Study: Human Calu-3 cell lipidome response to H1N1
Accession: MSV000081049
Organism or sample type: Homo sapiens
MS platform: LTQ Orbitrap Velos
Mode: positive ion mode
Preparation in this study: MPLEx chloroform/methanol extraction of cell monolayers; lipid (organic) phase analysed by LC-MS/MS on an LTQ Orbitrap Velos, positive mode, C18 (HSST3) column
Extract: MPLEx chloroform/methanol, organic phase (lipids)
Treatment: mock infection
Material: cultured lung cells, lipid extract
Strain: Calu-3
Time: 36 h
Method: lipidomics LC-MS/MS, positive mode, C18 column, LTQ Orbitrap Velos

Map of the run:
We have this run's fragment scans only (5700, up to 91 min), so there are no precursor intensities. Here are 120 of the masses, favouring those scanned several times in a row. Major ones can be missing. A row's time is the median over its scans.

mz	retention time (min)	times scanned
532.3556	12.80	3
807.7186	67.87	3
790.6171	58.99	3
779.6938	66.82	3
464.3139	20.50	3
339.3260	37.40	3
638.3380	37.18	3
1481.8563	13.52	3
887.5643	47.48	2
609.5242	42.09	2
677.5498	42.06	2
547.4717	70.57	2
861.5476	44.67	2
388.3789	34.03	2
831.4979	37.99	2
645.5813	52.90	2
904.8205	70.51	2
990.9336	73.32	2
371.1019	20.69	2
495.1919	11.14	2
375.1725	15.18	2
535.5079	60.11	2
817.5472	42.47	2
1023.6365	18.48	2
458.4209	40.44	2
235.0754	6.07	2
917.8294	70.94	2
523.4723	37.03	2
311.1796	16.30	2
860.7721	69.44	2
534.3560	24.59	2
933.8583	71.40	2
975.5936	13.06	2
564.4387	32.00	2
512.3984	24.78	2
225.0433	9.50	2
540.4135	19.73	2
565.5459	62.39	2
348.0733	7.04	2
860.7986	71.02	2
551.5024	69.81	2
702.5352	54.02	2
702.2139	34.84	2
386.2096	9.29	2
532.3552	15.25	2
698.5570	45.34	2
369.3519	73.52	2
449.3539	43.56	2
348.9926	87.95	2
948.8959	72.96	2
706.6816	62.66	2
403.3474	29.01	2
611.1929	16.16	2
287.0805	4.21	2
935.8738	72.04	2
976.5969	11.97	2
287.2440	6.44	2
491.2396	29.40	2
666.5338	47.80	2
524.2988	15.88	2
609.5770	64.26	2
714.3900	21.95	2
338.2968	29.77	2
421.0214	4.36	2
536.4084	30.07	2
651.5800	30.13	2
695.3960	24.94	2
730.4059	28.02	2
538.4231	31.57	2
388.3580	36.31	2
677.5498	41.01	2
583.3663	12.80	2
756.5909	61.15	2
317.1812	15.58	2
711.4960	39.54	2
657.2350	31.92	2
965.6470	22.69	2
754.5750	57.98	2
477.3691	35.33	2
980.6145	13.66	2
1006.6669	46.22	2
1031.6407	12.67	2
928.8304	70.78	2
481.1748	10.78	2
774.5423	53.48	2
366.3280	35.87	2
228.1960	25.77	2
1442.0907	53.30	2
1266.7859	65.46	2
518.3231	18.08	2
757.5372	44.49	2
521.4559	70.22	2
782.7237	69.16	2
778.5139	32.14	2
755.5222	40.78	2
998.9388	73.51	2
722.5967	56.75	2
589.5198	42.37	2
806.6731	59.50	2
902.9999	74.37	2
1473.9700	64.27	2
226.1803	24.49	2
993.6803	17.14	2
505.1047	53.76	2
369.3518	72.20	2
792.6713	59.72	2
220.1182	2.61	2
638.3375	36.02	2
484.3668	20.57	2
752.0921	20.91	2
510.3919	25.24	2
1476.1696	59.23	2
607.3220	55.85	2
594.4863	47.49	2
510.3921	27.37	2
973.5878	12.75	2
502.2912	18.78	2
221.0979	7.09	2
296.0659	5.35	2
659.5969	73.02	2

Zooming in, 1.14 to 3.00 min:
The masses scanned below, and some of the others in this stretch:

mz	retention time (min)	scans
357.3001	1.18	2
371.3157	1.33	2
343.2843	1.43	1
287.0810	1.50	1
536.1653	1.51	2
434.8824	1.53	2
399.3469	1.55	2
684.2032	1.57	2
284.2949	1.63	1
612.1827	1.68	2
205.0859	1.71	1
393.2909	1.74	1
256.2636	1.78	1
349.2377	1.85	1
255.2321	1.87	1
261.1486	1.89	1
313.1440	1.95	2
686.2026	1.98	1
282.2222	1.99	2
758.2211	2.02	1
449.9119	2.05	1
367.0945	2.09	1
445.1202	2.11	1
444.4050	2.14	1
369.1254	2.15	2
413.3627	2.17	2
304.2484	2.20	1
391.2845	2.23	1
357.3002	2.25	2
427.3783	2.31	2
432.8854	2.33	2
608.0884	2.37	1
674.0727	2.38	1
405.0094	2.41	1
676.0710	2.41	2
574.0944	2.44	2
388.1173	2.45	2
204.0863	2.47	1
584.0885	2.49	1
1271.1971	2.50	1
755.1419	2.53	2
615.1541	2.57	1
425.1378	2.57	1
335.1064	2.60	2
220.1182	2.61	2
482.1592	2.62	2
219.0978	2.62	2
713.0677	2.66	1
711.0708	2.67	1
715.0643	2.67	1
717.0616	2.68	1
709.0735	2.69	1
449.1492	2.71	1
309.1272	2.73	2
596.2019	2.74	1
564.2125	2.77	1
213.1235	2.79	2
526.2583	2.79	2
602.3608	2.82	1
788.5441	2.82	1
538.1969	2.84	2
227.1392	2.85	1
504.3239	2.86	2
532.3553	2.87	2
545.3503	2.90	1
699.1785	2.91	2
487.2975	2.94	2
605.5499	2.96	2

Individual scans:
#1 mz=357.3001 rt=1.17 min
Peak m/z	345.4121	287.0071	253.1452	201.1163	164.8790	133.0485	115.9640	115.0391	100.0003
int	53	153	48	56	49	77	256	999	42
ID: Likely formula C21H40O4 ([M+H]+, ion C21H41O4+). Confidence 0.96. Likely class: Fatty Acyls.
Annotated peaks:
115.0391: C5H7O3+
133.0485: C5H9O4+

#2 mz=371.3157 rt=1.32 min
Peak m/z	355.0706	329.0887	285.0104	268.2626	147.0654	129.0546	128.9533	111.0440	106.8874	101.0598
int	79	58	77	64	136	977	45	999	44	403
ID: Likely formula C22H42O4 ([M+H]+, ion C22H43O4+). Confidence 0.99. Likely class: Fatty Acyls.
Annotated peaks:
101.0598: C5H9O2+
111.0440: C6H7O2+
129.0546: C6H9O3+
147.0654: C6H11O4+

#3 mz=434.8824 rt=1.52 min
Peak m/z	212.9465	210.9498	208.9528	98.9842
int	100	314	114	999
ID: Reads as inorganic or metal-containing ion. Confidence 0.80.

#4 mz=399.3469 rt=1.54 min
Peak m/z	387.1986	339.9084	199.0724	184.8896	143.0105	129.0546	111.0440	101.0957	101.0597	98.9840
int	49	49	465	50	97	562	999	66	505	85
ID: Likely formula C24H46O4 ([M+H]+, ion C24H47O4+). Confidence 0.96. Likely class: Fatty Acyls.
Candidates for C24H46O4 [M+H]+, with the chance of each:
bis(7-methyloctyl) hexanedioate, CC(C)CCCCCCOC(=O)CCCCC(=O)OCCCCCCC(C)C: 16%
6-octadecoxy-6-oxohexanoic acid, CCCCCCCCCCCCCCCCCCOC(=O)CCCCC(=O)O: 4%
not listed: 80%
Annotated peaks:
101.0597: C5H9O2+
101.0957: C6H13O+
111.0440: C6H7O2+
129.0546: C6H9O3+

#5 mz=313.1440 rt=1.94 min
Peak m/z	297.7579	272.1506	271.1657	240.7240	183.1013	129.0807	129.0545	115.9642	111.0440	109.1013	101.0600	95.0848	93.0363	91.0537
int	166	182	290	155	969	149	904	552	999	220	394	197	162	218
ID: Ion formula probably C19H21O4+. Confidence 0.80.
Annotated peaks:
91.0537: C7H7+
95.0848: C7H11+
101.0600: C5H9O2+
109.1013: C8H13+
111.0440: C6H7O2+
129.0545: C6H9O3+
183.1013: C10H15O3+

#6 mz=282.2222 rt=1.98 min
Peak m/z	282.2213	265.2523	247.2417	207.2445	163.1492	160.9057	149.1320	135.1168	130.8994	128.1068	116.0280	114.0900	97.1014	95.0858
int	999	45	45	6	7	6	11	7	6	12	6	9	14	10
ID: Fragments with one fitting formula: 149.1320 C11H17+, 135.1168 C10H15+, 97.1014 C7H13+, 95.0858 C7H11+. No confident formula. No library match.

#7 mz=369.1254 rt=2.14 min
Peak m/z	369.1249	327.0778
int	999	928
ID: Tentatively 2-Isopropylphenyl diphenyl phosphate, CC(C)c1ccccc1OP(=O)(Oc1ccccc1)Oc1ccccc1 (C21H21O4P, [M+H]+). This scan alone may not settle the call. Confidence 0.62.
Candidates for C21H21O4P [M+H]+, with the chance of each:
2-Isopropylphenyl diphenyl phosphate, CC(C)c1ccccc1OP(=O)(Oc1ccccc1)Oc1ccccc1: 62%
diphenyl (4-propan-2-ylphenyl) phosphate, CC(C)c1ccc(OP(=O)(Oc2ccccc2)Oc2ccccc2)cc1: 3%
not listed: 35%
Annotated peaks:
327.0778: C18H16O4P+
369.1249: precursor

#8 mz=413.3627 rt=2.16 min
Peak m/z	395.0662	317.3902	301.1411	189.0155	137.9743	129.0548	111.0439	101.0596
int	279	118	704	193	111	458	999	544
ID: Likely formula C25H48O4 ([M+H]+, ion C25H49O4+). Confidence 0.84. Likely class: Fatty Acyls.
Annotated peaks:
101.0596: C5H9O2+
111.0439: C6H7O2+
129.0548: C6H9O3+

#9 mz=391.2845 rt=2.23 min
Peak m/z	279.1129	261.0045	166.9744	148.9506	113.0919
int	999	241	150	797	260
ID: Ion formula probably C24H39O4+. Some main peaks are unassigned, so the spectrum may be mixed.

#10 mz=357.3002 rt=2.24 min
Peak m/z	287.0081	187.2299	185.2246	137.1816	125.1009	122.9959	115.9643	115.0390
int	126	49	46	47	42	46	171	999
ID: Likely formula C21H40O4 ([M+H]+, ion C21H41O4+). Confidence 0.96. Likely class: Fatty Acyls.
Annotated peaks:
115.0390: C5H7O3+

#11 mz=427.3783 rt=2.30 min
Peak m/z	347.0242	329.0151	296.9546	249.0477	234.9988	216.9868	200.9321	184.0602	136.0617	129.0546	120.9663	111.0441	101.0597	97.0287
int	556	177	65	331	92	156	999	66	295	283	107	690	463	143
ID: Likely formula C26H50O4 ([M+H]+, ion C26H51O4+). Some main peaks are unassigned, so the spectrum may be mixed.

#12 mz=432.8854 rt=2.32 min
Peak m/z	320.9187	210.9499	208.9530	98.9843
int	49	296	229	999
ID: Reads as inorganic or metal-containing ion. Confidence 0.80.

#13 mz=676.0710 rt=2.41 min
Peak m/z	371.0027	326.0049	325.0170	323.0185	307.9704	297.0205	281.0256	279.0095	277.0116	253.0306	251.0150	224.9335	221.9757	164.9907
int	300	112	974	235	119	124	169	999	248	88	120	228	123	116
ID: No confident formula. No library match.

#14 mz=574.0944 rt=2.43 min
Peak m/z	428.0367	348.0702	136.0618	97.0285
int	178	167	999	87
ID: Likely formula C16H25N5O14P2 ([M+H]+, ion C16H26N5O14P2+). Confidence 1.00. Likely class: Purine nucleotides.
Candidates for C16H25N5O14P2 [M+H]+, with the chance of each:
CC1OC(OP(=O)(O)OP(=O)(O)OCC2OC(n3cnc4c(N)ncnc43)C(O)C2O)C(O)C(O)C1O: 17%
CC(OP(=O)(OCC1OC(n2cnc3c(N)ncnc32)C(O)C1O)OP(=O)(O)O)C(O)C(O)C(O)C=O: 4%
not listed: 79%
Annotated peaks:
97.0285: C5H5O2+
136.0618: C5H6N5+
428.0367: C10H16N5O10P2+

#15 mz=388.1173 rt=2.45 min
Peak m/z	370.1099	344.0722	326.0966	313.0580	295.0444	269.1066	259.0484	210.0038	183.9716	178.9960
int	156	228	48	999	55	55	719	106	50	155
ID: Composition C15H22N3O7S+; not identified further. This scan alone may not settle the call. Some main peaks are unassigned, so the spectrum may be mixed.

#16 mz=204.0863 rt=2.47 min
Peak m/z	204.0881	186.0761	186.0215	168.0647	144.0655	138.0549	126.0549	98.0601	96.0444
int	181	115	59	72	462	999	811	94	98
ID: Composition C8H14NO5+; not identified further. Confidence 1.00. Likely class: Organooxygen compounds.
Annotated peaks:
96.0444: C5H6NO+
98.0601: C5H8NO+
126.0549: C6H8NO2+
138.0549: C7H8NO2+
144.0655: C6H10NO3+
168.0647: C8H10NO3+
186.0761: C8H12NO4+
204.0881: precursor

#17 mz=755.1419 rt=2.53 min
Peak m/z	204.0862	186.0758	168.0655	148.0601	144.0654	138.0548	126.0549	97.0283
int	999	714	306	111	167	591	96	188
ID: Fragments with one fitting formula: 144.0654 C6H10NO3+, 126.0549 C6H8NO2+, 97.0283 C5H5O2+. No confident formula. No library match.

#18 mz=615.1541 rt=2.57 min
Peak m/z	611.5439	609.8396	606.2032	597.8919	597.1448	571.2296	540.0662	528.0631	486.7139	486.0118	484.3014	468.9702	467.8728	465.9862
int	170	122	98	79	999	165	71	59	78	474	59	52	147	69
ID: Neutral losses: H2O to 597.1448. Ranked ion formulas (unconfirmed): C28H25F2N4O10+, score 0.49; C37H22F3N2O4+, score 0.49. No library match.

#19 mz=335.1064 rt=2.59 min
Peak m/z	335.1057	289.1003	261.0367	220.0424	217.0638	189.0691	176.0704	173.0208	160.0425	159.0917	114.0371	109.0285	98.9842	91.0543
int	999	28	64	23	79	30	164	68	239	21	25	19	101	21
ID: Penicillin G, CC1(C)SC2C(NC(=O)Cc3ccccc3)C(=O)N2C1C(=O)O or a close isomer (C16H18N2O4S, [M+H]+). Confidence 0.95. Likely class: Peptidomimetics.
Candidates for C16H18N2O4S [M+H]+, with the chance of each:
Penicillin G, CC1(C)SC2C(NC(=O)Cc3ccccc3)C(=O)N2C1C(=O)O: 47%
not listed: 53%
Annotated peaks:
91.0543: C7H7+
109.0285: C6H5O2+
114.0371: C5H8NS+
159.0917: C10H11N2+
160.0425: C6H10NO2S+
176.0704: C10H10NO2+
217.0638: C8H13N2O3S+
220.0424: C11H10NO2S+
289.1003: C15H17N2O2S+
335.1057: precursor

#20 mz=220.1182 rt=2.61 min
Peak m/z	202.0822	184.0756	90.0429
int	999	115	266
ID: Composition C9H18NO5+; not identified further. This scan alone may not settle the call.

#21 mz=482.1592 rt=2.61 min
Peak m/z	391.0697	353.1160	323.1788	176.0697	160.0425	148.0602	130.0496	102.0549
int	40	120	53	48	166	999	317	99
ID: Neutral losses: C5H7NO3 to 353.1160. Fragments with one fitting formula: 130.0496 C5H8NO3+, 102.0549 C4H8NO2+. Ranked ion formulas (unconfirmed): C21H28N3O8S+, score 0.35. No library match.

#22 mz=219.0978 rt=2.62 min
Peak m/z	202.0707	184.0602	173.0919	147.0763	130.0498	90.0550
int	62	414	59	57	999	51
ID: Likely formula C8H14N2O5 ([M+H]+, ion C8H15N2O5+). Confidence 0.95. Likely class: Carboxylic acids and derivatives.
Candidates for C8H14N2O5 [M+H]+, with the chance of each:
N-lactoylglutamine, CC(O)C(=O)NC(CCC(N)=O)C(=O)O: 49%
not listed: 51%
Annotated peaks:
90.0550: C3H8NO2+
130.0498: C5H8NO3+
147.0763: C5H11N2O3+
173.0919: C7H13N2O3+
184.0602: C8H10NO4+
202.0707: C8H12NO5+

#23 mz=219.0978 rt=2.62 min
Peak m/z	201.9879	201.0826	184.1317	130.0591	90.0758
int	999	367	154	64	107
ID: Composition C8H15N2O5+; not identified further. This scan alone may not settle the call. Some main peaks are unassigned, so the spectrum may be mixed.

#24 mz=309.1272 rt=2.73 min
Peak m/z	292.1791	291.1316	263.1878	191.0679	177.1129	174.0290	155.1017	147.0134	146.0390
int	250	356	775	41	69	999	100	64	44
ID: Composition C15H21N2O3S+; not identified further. This scan alone may not settle the call. Some main peaks are unassigned, so the spectrum may be mixed.

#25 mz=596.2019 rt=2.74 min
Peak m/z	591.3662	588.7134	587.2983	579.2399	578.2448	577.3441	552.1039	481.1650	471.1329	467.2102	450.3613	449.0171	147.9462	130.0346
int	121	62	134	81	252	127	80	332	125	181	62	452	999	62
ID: Ranked ion formulas (unconfirmed): C28H33F3N3O6S+, score 0.16. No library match.

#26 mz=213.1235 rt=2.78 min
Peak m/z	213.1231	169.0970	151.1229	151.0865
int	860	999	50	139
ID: Likely formula C10H16N2O3 ([M+H]+, ion C10H17N2O3+). Confidence 0.82.
Annotated peaks:
151.0865: C8H11N2O+
151.1229: C9H15N2+
169.0970: C8H13N2O2+
213.1231: precursor

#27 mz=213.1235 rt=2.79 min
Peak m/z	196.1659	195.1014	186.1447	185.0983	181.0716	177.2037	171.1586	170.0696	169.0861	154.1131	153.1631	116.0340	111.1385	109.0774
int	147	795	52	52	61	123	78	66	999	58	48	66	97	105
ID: Likely formula C10H16N2O3 ([M+H]+, ion C10H17N2O3+).

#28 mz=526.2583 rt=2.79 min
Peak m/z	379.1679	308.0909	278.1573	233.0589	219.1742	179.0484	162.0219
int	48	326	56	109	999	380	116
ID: Likely formula C25H39N3O7S ([M+H]+, ion C25H40N3O7S+). Confidence 0.93. Likely class: Carboxylic acids and derivatives.
Annotated peaks:
162.0219: C5H8NO3S+
219.1742: C15H23O+
278.1573: C16H24NOS+
308.0909: C10H18N3O6S+
379.1679: C19H27N2O4S+

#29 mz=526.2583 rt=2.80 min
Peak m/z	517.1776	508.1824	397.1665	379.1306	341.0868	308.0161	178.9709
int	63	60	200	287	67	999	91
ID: Composition C25H40N3O7S+; not identified further. This scan alone may not settle the call. Some main peaks are unassigned, so the spectrum may be mixed.

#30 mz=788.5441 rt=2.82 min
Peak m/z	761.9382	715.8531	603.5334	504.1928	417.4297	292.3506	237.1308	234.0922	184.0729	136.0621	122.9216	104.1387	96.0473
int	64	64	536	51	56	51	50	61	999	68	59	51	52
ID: PS 36:2, C42H78NO10P, [M+H]+; phosphatidylserine by its class-specific fragments.
Annotated peaks:
234.0922: C16H12NO+
603.5334: C39H71O4+

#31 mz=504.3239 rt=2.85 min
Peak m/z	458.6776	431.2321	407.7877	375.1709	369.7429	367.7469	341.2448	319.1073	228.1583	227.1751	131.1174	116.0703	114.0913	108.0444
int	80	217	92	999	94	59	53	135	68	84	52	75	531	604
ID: Ion formula probably C29H47NO4P+. This scan alone may not settle the call. Confidence 0.73.
Annotated peaks:
375.1709: C21H28O4P+

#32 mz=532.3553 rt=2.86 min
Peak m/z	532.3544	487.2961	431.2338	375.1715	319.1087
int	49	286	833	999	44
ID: Neutral losses: C2H7N to 487.2961. Ranked ion formulas (unconfirmed): C31H51NO4P+, score 0.41. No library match.

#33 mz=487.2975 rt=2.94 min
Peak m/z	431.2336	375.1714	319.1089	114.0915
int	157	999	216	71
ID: Likely formula C29H43O4P ([M+H]+, ion C29H44O4P+). Confidence 0.92. Likely class: Organic phosphoric acids and derivatives.
Candidates for C29H43O4P [M+H]+, with the chance of each:
CC(C)(C)c1cc2c(c(C(C)(C)C)c1)OP(=O)(O)Oc1c(cc(C(C)(C)C)cc1C(C)(C)C)C2: 32%
CC(C)(C)c1ccc2c(C(C)(C)C)c1Cc1c(C(C)(C)C)ccc(c1C(C)(C)C)OP(=O)(O)O2: 4%
COP1(=O)Oc2c(cc(C(C)(C)C)cc2C(C)(C)C)-c2cc(C(C)(C)C)cc(C(C)(C)C)c2O1: 4%
CC(C)(C)c1cc2c(c(C(C)(C)C)c1)Cc1c(cc(C(C)(C)C)cc1C(C)(C)C)OP(=O)(O)O2: 4%
not listed: 56%
Annotated peaks:
319.1089: C17H20O4P+
375.1714: C21H28O4P+
431.2336: C25H36O4P+

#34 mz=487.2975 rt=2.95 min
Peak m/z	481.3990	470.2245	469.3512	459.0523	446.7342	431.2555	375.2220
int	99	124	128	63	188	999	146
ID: Composition C29H44O4P+; not identified further. This scan alone may not settle the call. Some main peaks are unassigned, so the spectrum may be mixed.

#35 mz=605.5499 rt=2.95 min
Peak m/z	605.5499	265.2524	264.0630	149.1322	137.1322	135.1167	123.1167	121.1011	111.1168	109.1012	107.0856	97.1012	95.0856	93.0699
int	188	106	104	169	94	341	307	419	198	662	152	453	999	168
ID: Likely formula C39H74O5 ([M+H-H2O]+, ion C39H73O4+). Confidence 0.93. Likely class: Glycerolipids.
Annotated peaks:
93.0699: C7H9+
95.0856: C7H11+
97.1012: C7H13+
107.0856: C8H11+
109.1012: C8H13+
111.1168: C8H15+
121.1011: C9H13+
123.1167: C9H15+
135.1167: C10H15+
137.1322: C10H17+
149.1322: C11H17+
265.2524: C18H33O+
605.5499: precursor

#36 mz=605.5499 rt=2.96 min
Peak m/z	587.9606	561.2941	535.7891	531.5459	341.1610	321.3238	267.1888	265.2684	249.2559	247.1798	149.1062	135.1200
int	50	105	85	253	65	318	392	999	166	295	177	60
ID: Composition C39H73O4+; not identified further. This scan alone may not settle the call.

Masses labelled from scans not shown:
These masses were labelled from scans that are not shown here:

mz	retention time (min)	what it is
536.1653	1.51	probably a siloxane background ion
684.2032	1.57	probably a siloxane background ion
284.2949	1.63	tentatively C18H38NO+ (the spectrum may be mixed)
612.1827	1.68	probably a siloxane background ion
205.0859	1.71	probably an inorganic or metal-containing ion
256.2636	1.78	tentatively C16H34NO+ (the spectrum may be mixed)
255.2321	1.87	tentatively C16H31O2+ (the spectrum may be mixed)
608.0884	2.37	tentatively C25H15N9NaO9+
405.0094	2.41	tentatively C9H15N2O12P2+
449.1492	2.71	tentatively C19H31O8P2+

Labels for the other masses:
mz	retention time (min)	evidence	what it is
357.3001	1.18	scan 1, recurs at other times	probably C21H40O4 [M+H]+ (perhaps background, or a peak's tail)
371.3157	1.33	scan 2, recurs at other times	probably C22H42O4 [M+H]+ (perhaps background, or a peak's tail)
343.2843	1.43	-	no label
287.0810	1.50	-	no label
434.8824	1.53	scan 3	probably an inorganic or metal-containing ion
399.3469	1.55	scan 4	probably C24H46O4 [M+H]+
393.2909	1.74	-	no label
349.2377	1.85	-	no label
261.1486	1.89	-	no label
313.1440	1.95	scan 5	tentatively C19H21O4+
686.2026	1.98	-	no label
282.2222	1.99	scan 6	no label
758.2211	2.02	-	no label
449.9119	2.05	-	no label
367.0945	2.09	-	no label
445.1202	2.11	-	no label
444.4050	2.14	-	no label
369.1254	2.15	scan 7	tentatively 2-Isopropylphenyl diphenyl phosphate, C21H21O4P [M+H]+, usually a lab contaminant
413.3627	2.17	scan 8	probably C25H48O4 [M+H]+
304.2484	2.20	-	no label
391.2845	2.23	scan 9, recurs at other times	tentatively C24H39O4+ (the spectrum may be mixed) (perhaps background, or a peak's tail)
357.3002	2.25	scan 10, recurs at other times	probably C21H40O4 [M+H]+ (perhaps background, or a peak's tail)
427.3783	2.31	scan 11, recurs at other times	probably C26H50O4 [M+H]+ (the spectrum may be mixed) (perhaps background, or a peak's tail)
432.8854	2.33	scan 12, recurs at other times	probably an inorganic or metal-containing ion (perhaps background, or a peak's tail)
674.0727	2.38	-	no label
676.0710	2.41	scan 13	no label
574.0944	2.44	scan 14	probably C16H25N5O14P2 [M+H]+
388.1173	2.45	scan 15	probably C15H22N3O7S+ (the spectrum may be mixed)
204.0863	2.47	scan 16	C8H14NO5+
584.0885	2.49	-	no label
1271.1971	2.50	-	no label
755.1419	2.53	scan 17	no label
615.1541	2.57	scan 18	no label
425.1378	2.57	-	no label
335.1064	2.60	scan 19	Penicillin G or an isomer, C16H18N2O4S [M+H]+
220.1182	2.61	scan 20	probably C9H18NO5+
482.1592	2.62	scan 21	no label
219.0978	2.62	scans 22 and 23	probably C8H14N2O5 [M+H]+
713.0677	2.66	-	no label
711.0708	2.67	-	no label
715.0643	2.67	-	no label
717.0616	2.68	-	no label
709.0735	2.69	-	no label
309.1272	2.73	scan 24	probably C15H21N2O3S+ (the spectrum may be mixed)
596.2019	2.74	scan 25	no label
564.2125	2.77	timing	probably [M+K]+ of the molecule that gives 526.2583 (C25H39N3O7S)
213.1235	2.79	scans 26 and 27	probably C10H16N2O3 [M+H]+
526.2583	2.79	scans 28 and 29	probably C25H39N3O7S [M+H]+
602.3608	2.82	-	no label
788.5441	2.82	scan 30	PS 36:2, C42H78NO10P [M+H]+
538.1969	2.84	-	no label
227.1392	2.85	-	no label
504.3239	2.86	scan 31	tentatively C29H47NO4P+
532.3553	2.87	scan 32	no label
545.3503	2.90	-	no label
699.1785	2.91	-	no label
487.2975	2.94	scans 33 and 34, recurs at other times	probably C29H43O4P [M+H]+ (perhaps background, or a peak's tail)
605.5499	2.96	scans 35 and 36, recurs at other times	probably C39H74O5 [M+H-H2O]+ (perhaps background, or a peak's tail)

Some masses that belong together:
- At 2.79 min, 2 masses probably come from one molecule, C25H39N3O7S: 526.2583 [M+H]+ and 564.2125 [M+K]+.